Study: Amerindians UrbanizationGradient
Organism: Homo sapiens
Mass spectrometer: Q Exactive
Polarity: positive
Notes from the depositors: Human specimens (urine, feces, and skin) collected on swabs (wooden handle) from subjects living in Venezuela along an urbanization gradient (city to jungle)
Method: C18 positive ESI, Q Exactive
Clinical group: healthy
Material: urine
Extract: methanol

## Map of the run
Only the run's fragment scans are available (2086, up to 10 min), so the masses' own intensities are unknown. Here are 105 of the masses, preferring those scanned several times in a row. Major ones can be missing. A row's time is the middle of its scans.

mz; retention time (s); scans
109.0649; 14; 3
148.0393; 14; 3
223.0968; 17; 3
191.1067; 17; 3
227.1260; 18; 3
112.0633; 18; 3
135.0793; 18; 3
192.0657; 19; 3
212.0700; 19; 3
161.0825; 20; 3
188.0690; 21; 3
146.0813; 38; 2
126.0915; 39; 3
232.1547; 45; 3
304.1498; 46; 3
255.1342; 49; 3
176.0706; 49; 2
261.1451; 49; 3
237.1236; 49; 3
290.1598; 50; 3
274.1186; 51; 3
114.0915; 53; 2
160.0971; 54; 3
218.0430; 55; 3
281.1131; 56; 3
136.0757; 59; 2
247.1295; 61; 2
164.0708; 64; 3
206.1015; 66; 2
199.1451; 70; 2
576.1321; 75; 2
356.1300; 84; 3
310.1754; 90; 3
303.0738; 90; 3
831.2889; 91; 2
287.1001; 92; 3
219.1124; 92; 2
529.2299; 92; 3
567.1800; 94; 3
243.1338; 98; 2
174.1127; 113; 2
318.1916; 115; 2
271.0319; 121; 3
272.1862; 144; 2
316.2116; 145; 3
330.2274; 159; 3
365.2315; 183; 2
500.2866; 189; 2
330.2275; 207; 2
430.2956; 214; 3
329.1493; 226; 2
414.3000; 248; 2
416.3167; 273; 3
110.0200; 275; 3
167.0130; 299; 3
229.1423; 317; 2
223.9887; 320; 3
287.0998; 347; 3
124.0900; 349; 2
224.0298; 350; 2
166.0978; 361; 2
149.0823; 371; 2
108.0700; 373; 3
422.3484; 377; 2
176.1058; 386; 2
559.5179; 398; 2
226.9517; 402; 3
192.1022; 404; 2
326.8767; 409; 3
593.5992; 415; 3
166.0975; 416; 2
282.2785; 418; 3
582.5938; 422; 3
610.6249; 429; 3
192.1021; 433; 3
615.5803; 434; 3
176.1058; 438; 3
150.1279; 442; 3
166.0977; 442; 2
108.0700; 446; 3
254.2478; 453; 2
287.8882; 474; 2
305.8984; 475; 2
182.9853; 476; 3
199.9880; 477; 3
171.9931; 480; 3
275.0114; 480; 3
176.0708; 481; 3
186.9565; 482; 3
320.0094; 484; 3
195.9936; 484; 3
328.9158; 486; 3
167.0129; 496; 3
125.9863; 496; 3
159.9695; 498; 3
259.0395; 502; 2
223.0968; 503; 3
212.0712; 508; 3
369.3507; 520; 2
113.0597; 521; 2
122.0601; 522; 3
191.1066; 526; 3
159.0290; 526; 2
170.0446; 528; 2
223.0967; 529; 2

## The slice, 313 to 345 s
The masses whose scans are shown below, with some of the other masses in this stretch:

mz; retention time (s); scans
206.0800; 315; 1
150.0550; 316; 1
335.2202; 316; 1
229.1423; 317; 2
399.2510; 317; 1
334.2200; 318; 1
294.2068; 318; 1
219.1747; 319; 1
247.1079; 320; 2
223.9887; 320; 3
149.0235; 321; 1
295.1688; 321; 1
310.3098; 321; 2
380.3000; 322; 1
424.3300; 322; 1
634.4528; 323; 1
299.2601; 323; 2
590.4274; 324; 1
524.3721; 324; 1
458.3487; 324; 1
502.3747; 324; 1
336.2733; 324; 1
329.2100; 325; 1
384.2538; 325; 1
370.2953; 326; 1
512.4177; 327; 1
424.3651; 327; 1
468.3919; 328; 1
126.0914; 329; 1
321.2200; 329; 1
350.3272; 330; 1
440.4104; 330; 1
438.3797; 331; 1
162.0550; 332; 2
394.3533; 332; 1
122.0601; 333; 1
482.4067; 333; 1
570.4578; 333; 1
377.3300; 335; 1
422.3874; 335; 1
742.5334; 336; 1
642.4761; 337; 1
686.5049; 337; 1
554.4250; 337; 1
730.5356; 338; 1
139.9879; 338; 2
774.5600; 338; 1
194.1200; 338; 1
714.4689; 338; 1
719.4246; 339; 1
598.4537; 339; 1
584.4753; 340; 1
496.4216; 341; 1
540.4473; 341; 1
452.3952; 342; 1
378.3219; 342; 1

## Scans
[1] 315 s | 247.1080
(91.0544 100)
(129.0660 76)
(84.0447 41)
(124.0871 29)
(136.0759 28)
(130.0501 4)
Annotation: C13H14N2O3, seen as [M+H]+. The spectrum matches Antineoplaston A10, O=C1CCC(NC(=O)Cc2ccccc2)C(=O)N1 (MSI level 2).
Fragment ions:
  136.0759: C8H10NO+
  129.0660: C5H9N2O2+
  91.0544: C7H7+ benzyl/tropylium
  84.0447: C4H6NO+

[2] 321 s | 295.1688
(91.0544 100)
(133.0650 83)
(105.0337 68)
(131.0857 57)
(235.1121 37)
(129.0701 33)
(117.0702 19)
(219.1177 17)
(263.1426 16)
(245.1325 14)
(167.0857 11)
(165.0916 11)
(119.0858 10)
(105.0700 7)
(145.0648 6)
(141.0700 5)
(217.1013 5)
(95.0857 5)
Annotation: Ion C20H23O2+, likely [M+H]+ of C20H22O2; structure open.
Fragment ions:
  263.1426: C19H19O+ (CH4O lost)
  245.1325: C19H17+
  235.1121: C17H15O+ (C3H8O lost)
  219.1177: C17H15+ (C3H8O2 lost)
  217.1013: C17H13+
  167.0857: C13H11+
  165.0916: C10H13O2+
  145.0648: C10H9O+
  141.0700: C11H9+
  133.0650: C9H9O+
  131.0857: C10H11+
  129.0701: C10H9+
  119.0858: C9H11+
  117.0702: C9H9+
  105.0700: C8H9+
  105.0337: C7H5O+
  95.0857: C7H11+
  91.0544: C7H7+

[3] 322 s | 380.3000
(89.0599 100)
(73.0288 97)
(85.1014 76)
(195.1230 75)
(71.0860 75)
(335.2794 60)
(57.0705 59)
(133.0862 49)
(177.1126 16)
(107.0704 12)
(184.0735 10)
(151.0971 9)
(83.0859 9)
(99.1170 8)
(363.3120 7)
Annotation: Ion C19H42NO6+, likely [M+NH4]+ of C19H38O6; structure open.
Ranked candidates for C19H38O6 [M+NH4]+:
  CCCCCCCCCCOCCOCCOCCOCCOC=O (in silico): 0.18
  none of these: 0.82
Fragment ions:
  335.2794: C18H39O5+ (CH3NO lost)
  195.1230: C8H19O5+
  177.1126: C8H17O4+
  151.0971: C6H15O4+
  133.0862: C6H13O3+
  107.0704: C4H11O3+
  99.1170: C7H15+
  89.0599: C4H9O2+
  85.1014: C6H13+
  83.0859: C6H11+
  73.0288: C3H5O2+
  71.0860: C5H11+
  57.0705: C4H9+

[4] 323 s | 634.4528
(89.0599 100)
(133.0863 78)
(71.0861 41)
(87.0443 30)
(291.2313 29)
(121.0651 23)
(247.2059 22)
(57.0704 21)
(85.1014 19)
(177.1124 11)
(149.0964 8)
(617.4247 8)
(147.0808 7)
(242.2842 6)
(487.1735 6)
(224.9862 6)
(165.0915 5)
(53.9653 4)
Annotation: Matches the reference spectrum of Nonoxynol-9. Formula C33H60O10, ion [M+NH4]+, structure CCCCCCCCCc1ccc(OCCOCCOCCOCCOCCOCCOCCOCCOCCO)cc1.
Fragment ions:
  617.4247: C33H61O10+ (NH3 lost)
  291.2313: C19H31O2+
  247.2059: C17H27O+
  177.1124: C8H17O4+
  165.0915: C10H13O2+
  149.0964: C10H13O+
  147.0808: C10H11O+
  133.0863: C6H13O3+
  121.0651: C8H9O+
  89.0599: C4H9O2+
  87.0443: C4H7O2+
  85.1014: C6H13+
  71.0861: C5H11+
  57.0704: C4H9+

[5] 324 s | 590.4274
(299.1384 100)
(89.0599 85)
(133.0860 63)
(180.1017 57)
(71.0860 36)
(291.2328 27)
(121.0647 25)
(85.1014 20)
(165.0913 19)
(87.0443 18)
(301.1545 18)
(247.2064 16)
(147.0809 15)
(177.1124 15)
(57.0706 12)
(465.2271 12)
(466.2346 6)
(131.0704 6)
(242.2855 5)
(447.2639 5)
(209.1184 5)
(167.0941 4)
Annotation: Composition C31H60NO9+; not identified further.
Fragment ions:
  299.1384: C14H21NO6+•
  291.2328: C19H31O2+
  247.2064: C17H27O+
  242.2855: C16H36N+
  209.1184: C12H17O3+
  180.1017: C10H14NO2+
  165.0913: C10H13O2+
  147.0809: C10H11O+
  131.0704: C6H11O3+
  121.0647: C8H9O+
  87.0443: C4H7O2+
  85.1014: C6H13+
  71.0860: C5H11+
  57.0706: C4H9+

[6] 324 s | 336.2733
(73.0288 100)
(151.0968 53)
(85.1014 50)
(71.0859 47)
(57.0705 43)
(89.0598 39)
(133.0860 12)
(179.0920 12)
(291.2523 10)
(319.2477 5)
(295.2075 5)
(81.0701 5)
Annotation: Ion C17H38NO5+, likely [M+NH4]+ of C17H34O5; structure open.
Ranked candidates for C17H34O5 [M+NH4]+:
  CCCCCCCCCCOCCOCCOCCOC=O (in silico): 0.19
  none of these: 0.81
Fragment ions:
  319.2477: C17H35O5+ (NH3 lost)
  291.2523: C16H35O4+ (CH3NO lost)
  179.0920: C7H15O5+
  151.0968: C6H15O4+
  85.1014: C6H13+
  81.0701: C6H9+
  73.0288: C3H5O2+
  71.0859: C5H11+
  57.0705: C4H9+

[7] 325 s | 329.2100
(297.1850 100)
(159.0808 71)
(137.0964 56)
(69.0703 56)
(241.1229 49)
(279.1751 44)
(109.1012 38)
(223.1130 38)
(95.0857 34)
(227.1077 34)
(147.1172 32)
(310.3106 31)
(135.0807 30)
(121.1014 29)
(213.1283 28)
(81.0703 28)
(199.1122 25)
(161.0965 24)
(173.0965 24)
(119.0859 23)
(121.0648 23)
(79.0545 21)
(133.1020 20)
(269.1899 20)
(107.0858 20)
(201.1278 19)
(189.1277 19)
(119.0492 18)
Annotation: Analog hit: 4-Oxoretinoic acid | CC(C=CC1=C(C)C(=O)CCC1(C)C)=CC=CC(C)=CC(=O)O | [M+H]+ | delta +14.0157 | +CH2. So [M+H]+ of C21H28O3. Reads as one more CH2 (methylated form or homolog). The formula is firmer than the structure.
Fragment ions:
  297.1850: C20H25O2+ (CH4O lost)
  279.1751: C20H23O+
  269.1899: C19H25O+ (C2H4O2 lost)
  241.1229: C16H17O2+ (C5H12O lost)
  227.1077: C15H15O2+
  213.1283: C15H17O+
  201.1278: C14H17O+
  199.1122: C14H15O+
  189.1277: C13H17O+
  173.0965: C12H13O+
  161.0965: C11H13O+
  159.0808: C11H11O+
  147.1172: C11H15+
  137.0964: C9H13O+
  135.0807: C9H11O+
  133.1020: C10H13+
  121.1014: C9H13+
  121.0648: C8H9O+
  119.0859: C9H11+
  119.0492: C8H7O+
  109.1012: C8H13+
  107.0858: C8H11+
  95.0857: C7H11+
  81.0703: C6H9+
  79.0545: C6H7+
  69.0703: C5H9+

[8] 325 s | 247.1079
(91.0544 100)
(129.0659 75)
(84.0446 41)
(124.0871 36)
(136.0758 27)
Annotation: Neutral formula C13H14N2O3 ([M+H]+); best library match Antineoplaston A10, SMILES c1ccc(CC(=O)NC2CCC(=O)NC2=O)cc1.
Fragment ions:
  136.0758: C8H10NO+
  129.0659: C5H9N2O2+
  91.0544: C7H7+ benzyl/tropylium
  84.0446: C4H6NO+

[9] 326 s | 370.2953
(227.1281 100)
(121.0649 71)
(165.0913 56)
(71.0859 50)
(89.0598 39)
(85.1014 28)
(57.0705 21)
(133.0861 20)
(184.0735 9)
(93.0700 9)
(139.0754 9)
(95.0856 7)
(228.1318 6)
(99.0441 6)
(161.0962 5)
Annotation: Ion C21H40NO4+, likely [M+NH4]+ of C21H36O4; structure open.
Fragment ions:
  227.1281: C12H19O4+
  165.0913: C10H13O2+
  161.0962: C11H13O+
  139.0754: C8H11O2+
  121.0649: C8H9O+
  99.0441: C5H7O2+
  95.0856: C7H11+
  93.0700: C7H9+
  85.1014: C6H13+
  71.0859: C5H11+
  57.0705: C4H9+

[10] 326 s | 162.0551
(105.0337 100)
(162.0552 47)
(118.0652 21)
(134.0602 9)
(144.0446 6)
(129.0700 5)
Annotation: Composition C9H8NO2+; not identified further.
Fragment ions:
  162.0552: C9H8NO2+ (precursor)
  144.0446: C9H6NO+ (H2O lost)
  134.0602: C8H8NO+ (CO lost)
  118.0652: C8H8N+ (CO2 lost)
  105.0337: C7H5O+ (C2H3NO lost)

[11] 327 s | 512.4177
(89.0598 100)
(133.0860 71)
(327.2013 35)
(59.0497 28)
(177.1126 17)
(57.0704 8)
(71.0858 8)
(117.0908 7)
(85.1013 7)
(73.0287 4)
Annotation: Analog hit: Polidocanol | CCCCCCCCCCCCOCCOCCOCCOCCOCCOCCOCCOCCOCCO | [M+NH4]+ | delta -88.0524 | -C4H8O2. Ion C26H58NO8+, neutral C26H54O8. The link is tentative.
Fragment ions:
  327.2013: C14H31O8+
  177.1126: C8H17O4+
  133.0860: C6H13O3+
  117.0908: C6H13O2+
  89.0598: C4H9O2+
  85.1013: C6H13+
  71.0858: C5H11+
  57.0704: C4H9+

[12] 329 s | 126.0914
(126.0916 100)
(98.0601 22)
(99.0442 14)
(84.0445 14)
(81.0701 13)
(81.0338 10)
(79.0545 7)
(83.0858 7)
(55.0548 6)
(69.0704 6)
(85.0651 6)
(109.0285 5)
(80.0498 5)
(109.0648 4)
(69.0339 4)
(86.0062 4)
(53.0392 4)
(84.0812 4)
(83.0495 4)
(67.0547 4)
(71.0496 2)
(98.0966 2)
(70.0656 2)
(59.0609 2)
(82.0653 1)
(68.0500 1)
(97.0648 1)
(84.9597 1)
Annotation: Composition C7H12NO+; not identified further.
Fragment ions:
  126.0916: C7H12NO+ (precursor)
  109.0648: C7H9O+ (NH3 lost)
  98.0966: C6H12N+ (CO lost)
  98.0601: C5H8NO+ (C2H4 lost)
  97.0648: C6H9O+ (CH3N lost)
  85.0651: C5H9O+ (C2H3N lost)
  84.0812: C5H10N+ (C2H2O lost)
  84.0445: C4H6NO+ (C3H6 lost)
  83.0858: C6H11+ (HNCO lost)
  83.0495: C5H7O+ (C2H5N lost)
  82.0653: C5H8N+ (C2H4O lost)
  81.0701: C6H9+ (CH3NO lost)
  81.0338: C5H5O+ (C2H7N lost)
  80.0498: C5H6N+ (C2H6O lost)
  79.0545: C6H7+ (CH5NO lost)
  71.0496: C4H7O+ (C3H5N lost)
  70.0656: C4H8N+ (C3H4O lost)
  69.0704: C5H9+ (C2H3NO lost)
  69.0339: C4H5O+ (C3H7N lost)
  68.0500: C4H6N+ (C3H6O lost)
  67.0547: C5H7+ (C2H5NO lost)
  55.0548: C4H7+ (C3H5NO lost)
  53.0392: C4H5+ (C3H7NO lost)

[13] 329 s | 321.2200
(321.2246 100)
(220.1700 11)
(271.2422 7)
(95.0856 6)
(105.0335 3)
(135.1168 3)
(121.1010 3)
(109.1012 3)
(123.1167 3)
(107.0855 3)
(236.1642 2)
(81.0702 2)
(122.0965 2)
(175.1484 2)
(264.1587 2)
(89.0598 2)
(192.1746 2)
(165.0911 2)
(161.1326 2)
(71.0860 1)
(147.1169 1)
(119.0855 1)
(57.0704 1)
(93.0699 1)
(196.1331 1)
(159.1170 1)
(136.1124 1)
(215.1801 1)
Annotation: By mass alone: 161.1326 C12H17+, 159.1170 C12H15+, 147.1169 C11H15+, 135.1168 C10H15+, 123.1167 C9H15+, 121.1010 C9H13+, 119.0855 C9H11+, 109.1012 C8H13+, 107.0855 C8H11+, 95.0856 C7H11+, 93.0699 C7H9+, 89.0598 C4H9O2+, 81.0702 C6H9+, 71.0860 C5H11+, 57.0704 C4H9+. Possible markers: 89.0598 (polyethylene glycol unit).

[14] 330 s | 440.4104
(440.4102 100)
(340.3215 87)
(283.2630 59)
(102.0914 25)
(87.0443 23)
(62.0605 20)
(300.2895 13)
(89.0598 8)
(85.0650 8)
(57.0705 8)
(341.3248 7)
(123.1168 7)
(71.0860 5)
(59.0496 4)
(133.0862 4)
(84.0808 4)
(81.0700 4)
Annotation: Ion C27H54NO3+, likely [M+H]+ of C27H53NO3; structure open.
Ranked candidates for C27H53NO3 [M+H]+:
  CCCCCCCCCCCCCCCC(=O)OCCN1C(C)(C)CC(O)CC1(C)C (in silico): 0.13
  none of these: 0.87
Fragment ions:
  440.4102: C27H54NO3+ (precursor)
  340.3215: C21H42NO2+
  300.2895: C18H38NO2+
  283.2630: C18H35O2+
  123.1168: C9H15+
  102.0914: C5H12NO+
  87.0443: C4H7O2+
  85.0650: C5H9O+
  84.0808: C5H10N+
  81.0700: C6H9+
  71.0860: C5H11+
  62.0605: C2H8NO+
  59.0496: C3H7O+
  57.0705: C4H9+

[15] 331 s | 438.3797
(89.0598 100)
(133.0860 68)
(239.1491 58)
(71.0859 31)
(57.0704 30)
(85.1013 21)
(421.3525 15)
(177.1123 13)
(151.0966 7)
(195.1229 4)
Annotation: Ion C23H52NO6+, likely [M+NH4]+ of C23H48O6; structure open.
Fragment ions:
  421.3525: C23H49O6+ (NH3 lost)
  239.1491: C10H23O6+
  195.1229: C8H19O5+
  151.0966: C6H15O4+
  85.1013: C6H13+
  71.0859: C5H11+
  57.0704: C4H9+

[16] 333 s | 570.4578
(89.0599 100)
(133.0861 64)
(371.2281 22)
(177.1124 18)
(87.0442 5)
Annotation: Ion C29H64NO9+, likely [M+NH4]+ of C29H60O9; structure open.
Ranked candidates for C29H60O9 [M+NH4]+:
  CCCCCCCCCCCC(C)OCCOCCOCCOCCOCCOCCOCCOCCO: 0.26
  CCCCCCCCCCCCCOCCOCCOCCOCCOCCOCCOCCOCCO: 0.14
  CCCCCCCCCCC(CC)OCCOCCOCCOCCOCCOCCOCCOCCO (in silico): 0.04
  CCCCCCC(CCCCCC)OCCOCCOCCOCCOCCOCCOCCOCCO (in silico): 0.03
  none of these: 0.53
Fragment ions:
  371.2281: C16H35O9+
  177.1124: C8H17O4+
  133.0861: C6H13O3+
  89.0599: C4H9O2+
  87.0442: C4H7O2+

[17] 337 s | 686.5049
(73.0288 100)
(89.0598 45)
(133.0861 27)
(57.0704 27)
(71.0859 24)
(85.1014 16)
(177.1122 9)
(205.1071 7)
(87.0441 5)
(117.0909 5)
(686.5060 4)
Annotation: Ion C34H72NO12+, likely [M+NH4]+ of C34H68O12; structure open.
Ranked candidates for C34H68O12 [M+NH4]+:
  CCCCCCCCCCCCCOCCOCCOCCOCCOCCOCCOCCOCCOCCOCCC(=O)O: 0.17
  CCCCCCCCCCCCCOCCOCCOCCOCCOCCOCCOCCOCCOCCOCCOC=O (in silico): 0.12
  none of these: 0.71
Fragment ions:
  686.5060: C34H72NO12+ (precursor)
  205.1071: C9H17O5+
  177.1122: C8H17O4+
  133.0861: C6H13O3+
  117.0909: C6H13O2+
  89.0598: C4H9O2+
  87.0441: C4H7O2+
  85.1014: C6H13+
  73.0288: C3H5O2+
  71.0859: C5H11+
  57.0704: C4H9+

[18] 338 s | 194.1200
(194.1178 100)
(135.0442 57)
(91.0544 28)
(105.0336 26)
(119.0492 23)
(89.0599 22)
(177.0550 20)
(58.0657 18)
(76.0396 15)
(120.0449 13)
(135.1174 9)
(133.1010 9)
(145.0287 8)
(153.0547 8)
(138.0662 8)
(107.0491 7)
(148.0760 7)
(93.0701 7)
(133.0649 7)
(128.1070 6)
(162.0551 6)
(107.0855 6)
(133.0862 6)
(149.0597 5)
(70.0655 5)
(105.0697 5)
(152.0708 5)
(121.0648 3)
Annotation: Ion C11H16NO2+, likely [M+H]+ of C11H15NO2; structure open.
Fragment ions:
  194.1178: C11H16NO2+ (precursor)
  152.0708: C8H10NO2+ (C3H6 lost)
  149.0597: C9H9O2+ (C2H7N lost)
  148.0760: C9H10NO+ (C2H6O lost)
  135.1174: C10H15+ (CHNO2 lost)
  135.0442: C8H7O2+ (C3H9N lost)
  133.1010: C10H13+ (CH3NO2 lost)
  133.0649: C9H9O+ (C2H7NO lost)
  128.1070: C7H14NO+ (C4H2O lost)
  121.0648: C8H9O+ (C3H7NO lost)
  120.0449: C7H6NO+ (C4H10O lost)
  119.0492: C8H7O+ (C3H9NO lost)
  107.0855: C8H11+ (C3H5NO2 lost)
  107.0491: C7H7O+ (C4H9NO lost)
  105.0697: C8H9+ (C3H7NO2 lost)
  105.0336: C7H5O+ (C4H11NO lost)
  93.0701: C7H9+
  91.0544: C7H7+
  76.0396: C2H6NO2+
  70.0655: C4H8N+
  58.0657: C3H8N+

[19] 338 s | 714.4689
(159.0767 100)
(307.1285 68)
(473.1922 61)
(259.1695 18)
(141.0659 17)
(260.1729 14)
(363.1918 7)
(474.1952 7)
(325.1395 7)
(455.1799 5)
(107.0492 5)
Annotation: [M+NH4]+ of C40H60N2O8, probably Antioxidant 697, CC(C)(C)c1cc(CCC(=O)OCCNC(=O)C(=O)NCCOC(=O)CCc2cc(C(C)(C)C)c(O)c(C(C)(C)C)c2)cc(C(C)(C)C)c1O.
Ranked candidates for C40H60N2O8 [M+NH4]+:
  Antioxidant 697, CC(C)(C)c1cc(CCC(=O)OCCNC(=O)C(=O)NCCOC(=O)CCc2cc(C(C)(C)C)c(O)c(C(C)(C)C)c2)cc(C(C)(C)C)c1O: 0.82
  none of these: 0.18
Fragment ions:
  473.1922: C24H29N2O8+
  363.1918: C19H27N2O5+
  325.1395: C15H21N2O6+
  307.1285: C15H19N2O5+
  259.1695: C17H23O2+
  159.0767: C6H11N2O3+
  141.0659: C6H9N2O2+
  107.0492: C7H7O+ hydroxybenzyl

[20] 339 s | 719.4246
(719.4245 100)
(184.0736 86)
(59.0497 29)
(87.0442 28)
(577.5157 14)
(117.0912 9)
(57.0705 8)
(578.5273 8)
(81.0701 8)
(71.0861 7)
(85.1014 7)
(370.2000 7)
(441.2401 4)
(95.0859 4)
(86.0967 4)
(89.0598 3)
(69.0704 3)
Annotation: Elutes with scan 19, and together they fit one molecule, C40H60N2O8, as [M+NH4]+ there and [M+Na]+ here. From this scan alone: By mass alone: 87.0442 C4H7O2+, 85.1014 C6H13+, 81.0701 C6H9+, 71.0861 C5H11+, 59.0497 C3H7O+, 57.0705 C4H9+.

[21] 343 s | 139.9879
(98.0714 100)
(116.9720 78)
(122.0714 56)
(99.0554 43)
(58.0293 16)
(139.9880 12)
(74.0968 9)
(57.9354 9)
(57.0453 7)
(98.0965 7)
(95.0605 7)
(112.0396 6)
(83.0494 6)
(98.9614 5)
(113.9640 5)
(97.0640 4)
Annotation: Reads as inorganic or metal-containing ion. This scan alone may not settle the call.

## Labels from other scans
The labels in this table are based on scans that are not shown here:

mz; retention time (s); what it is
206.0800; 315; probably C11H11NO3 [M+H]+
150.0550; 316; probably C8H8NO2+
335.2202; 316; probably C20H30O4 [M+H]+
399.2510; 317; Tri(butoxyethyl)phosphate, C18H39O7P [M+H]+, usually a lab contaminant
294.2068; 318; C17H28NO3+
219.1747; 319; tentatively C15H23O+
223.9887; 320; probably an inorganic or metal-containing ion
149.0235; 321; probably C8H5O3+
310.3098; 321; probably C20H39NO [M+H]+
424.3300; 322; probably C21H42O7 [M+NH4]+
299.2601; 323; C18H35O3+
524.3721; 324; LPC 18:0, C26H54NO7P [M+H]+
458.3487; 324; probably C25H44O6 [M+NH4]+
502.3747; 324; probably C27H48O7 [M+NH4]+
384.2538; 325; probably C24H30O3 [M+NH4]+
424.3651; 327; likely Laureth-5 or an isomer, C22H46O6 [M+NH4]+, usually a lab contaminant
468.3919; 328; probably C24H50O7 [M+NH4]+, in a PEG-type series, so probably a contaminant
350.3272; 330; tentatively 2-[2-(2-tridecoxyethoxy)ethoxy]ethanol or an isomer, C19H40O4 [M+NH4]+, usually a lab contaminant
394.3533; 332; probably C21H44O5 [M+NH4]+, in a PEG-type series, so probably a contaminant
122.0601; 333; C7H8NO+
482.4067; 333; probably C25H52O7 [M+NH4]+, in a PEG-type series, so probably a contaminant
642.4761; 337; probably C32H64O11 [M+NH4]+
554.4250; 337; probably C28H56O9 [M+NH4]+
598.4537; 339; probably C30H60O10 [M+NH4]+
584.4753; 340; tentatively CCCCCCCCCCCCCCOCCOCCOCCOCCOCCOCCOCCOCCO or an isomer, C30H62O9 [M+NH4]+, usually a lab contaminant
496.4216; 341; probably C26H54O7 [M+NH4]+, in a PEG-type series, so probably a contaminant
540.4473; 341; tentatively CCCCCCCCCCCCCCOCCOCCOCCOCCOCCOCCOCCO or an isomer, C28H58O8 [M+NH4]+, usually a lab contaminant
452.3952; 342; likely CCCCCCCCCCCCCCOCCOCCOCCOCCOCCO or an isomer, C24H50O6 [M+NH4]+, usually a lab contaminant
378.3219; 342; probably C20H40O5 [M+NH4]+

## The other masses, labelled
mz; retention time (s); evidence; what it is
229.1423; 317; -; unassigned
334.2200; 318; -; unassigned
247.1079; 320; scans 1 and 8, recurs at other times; putatively Antineoplaston A10, C13H14N2O3 [M+H]+ (perhaps background, or a peak's tail)
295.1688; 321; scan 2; probably C20H22O2 [M+H]+
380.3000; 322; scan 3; probably C19H38O6 [M+NH4]+
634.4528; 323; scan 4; putatively Nonoxynol-9, C33H60O10 [M+NH4]+, usually a lab contaminant
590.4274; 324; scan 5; C31H60NO9+
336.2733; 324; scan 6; probably C17H34O5 [M+NH4]+
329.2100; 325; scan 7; probably C21H28O3 [M+H]+
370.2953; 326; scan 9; probably C21H36O4 [M+NH4]+
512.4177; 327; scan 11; probably C26H54O8 [M+NH4]+, in a PEG-type series, so probably a contaminant
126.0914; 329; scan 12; C7H12NO+
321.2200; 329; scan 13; unassigned
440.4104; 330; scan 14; probably C27H53NO3 [M+H]+
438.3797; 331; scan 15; probably C23H48O6 [M+NH4]+, in a PEG-type series, so probably a contaminant
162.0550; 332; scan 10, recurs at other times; C9H8NO2+ (perhaps background, or a peak's tail)
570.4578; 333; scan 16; probably C29H60O9 [M+NH4]+, in a PEG-type series, so probably a contaminant
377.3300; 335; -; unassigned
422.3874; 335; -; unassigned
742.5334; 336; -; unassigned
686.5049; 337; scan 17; probably C34H68O12 [M+NH4]+
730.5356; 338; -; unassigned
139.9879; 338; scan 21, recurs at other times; probably an inorganic or metal-containing ion (perhaps background, or a peak's tail)
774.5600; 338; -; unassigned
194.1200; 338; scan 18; probably C11H15NO2 [M+H]+
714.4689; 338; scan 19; likely Antioxidant 697, C40H60N2O8 [M+NH4]+, usually a lab contaminant
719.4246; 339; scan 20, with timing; probably [M+Na]+ of the molecule that gives 714.4689 (likely Antioxidant 697), usually a lab contaminant

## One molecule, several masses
- At 338 s, 2 masses probably come from one molecule, likely Antioxidant 697 (C40H60N2O8), usually a lab contaminant: 714.4689 [M+NH4]+ and 719.4246 [M+Na]+.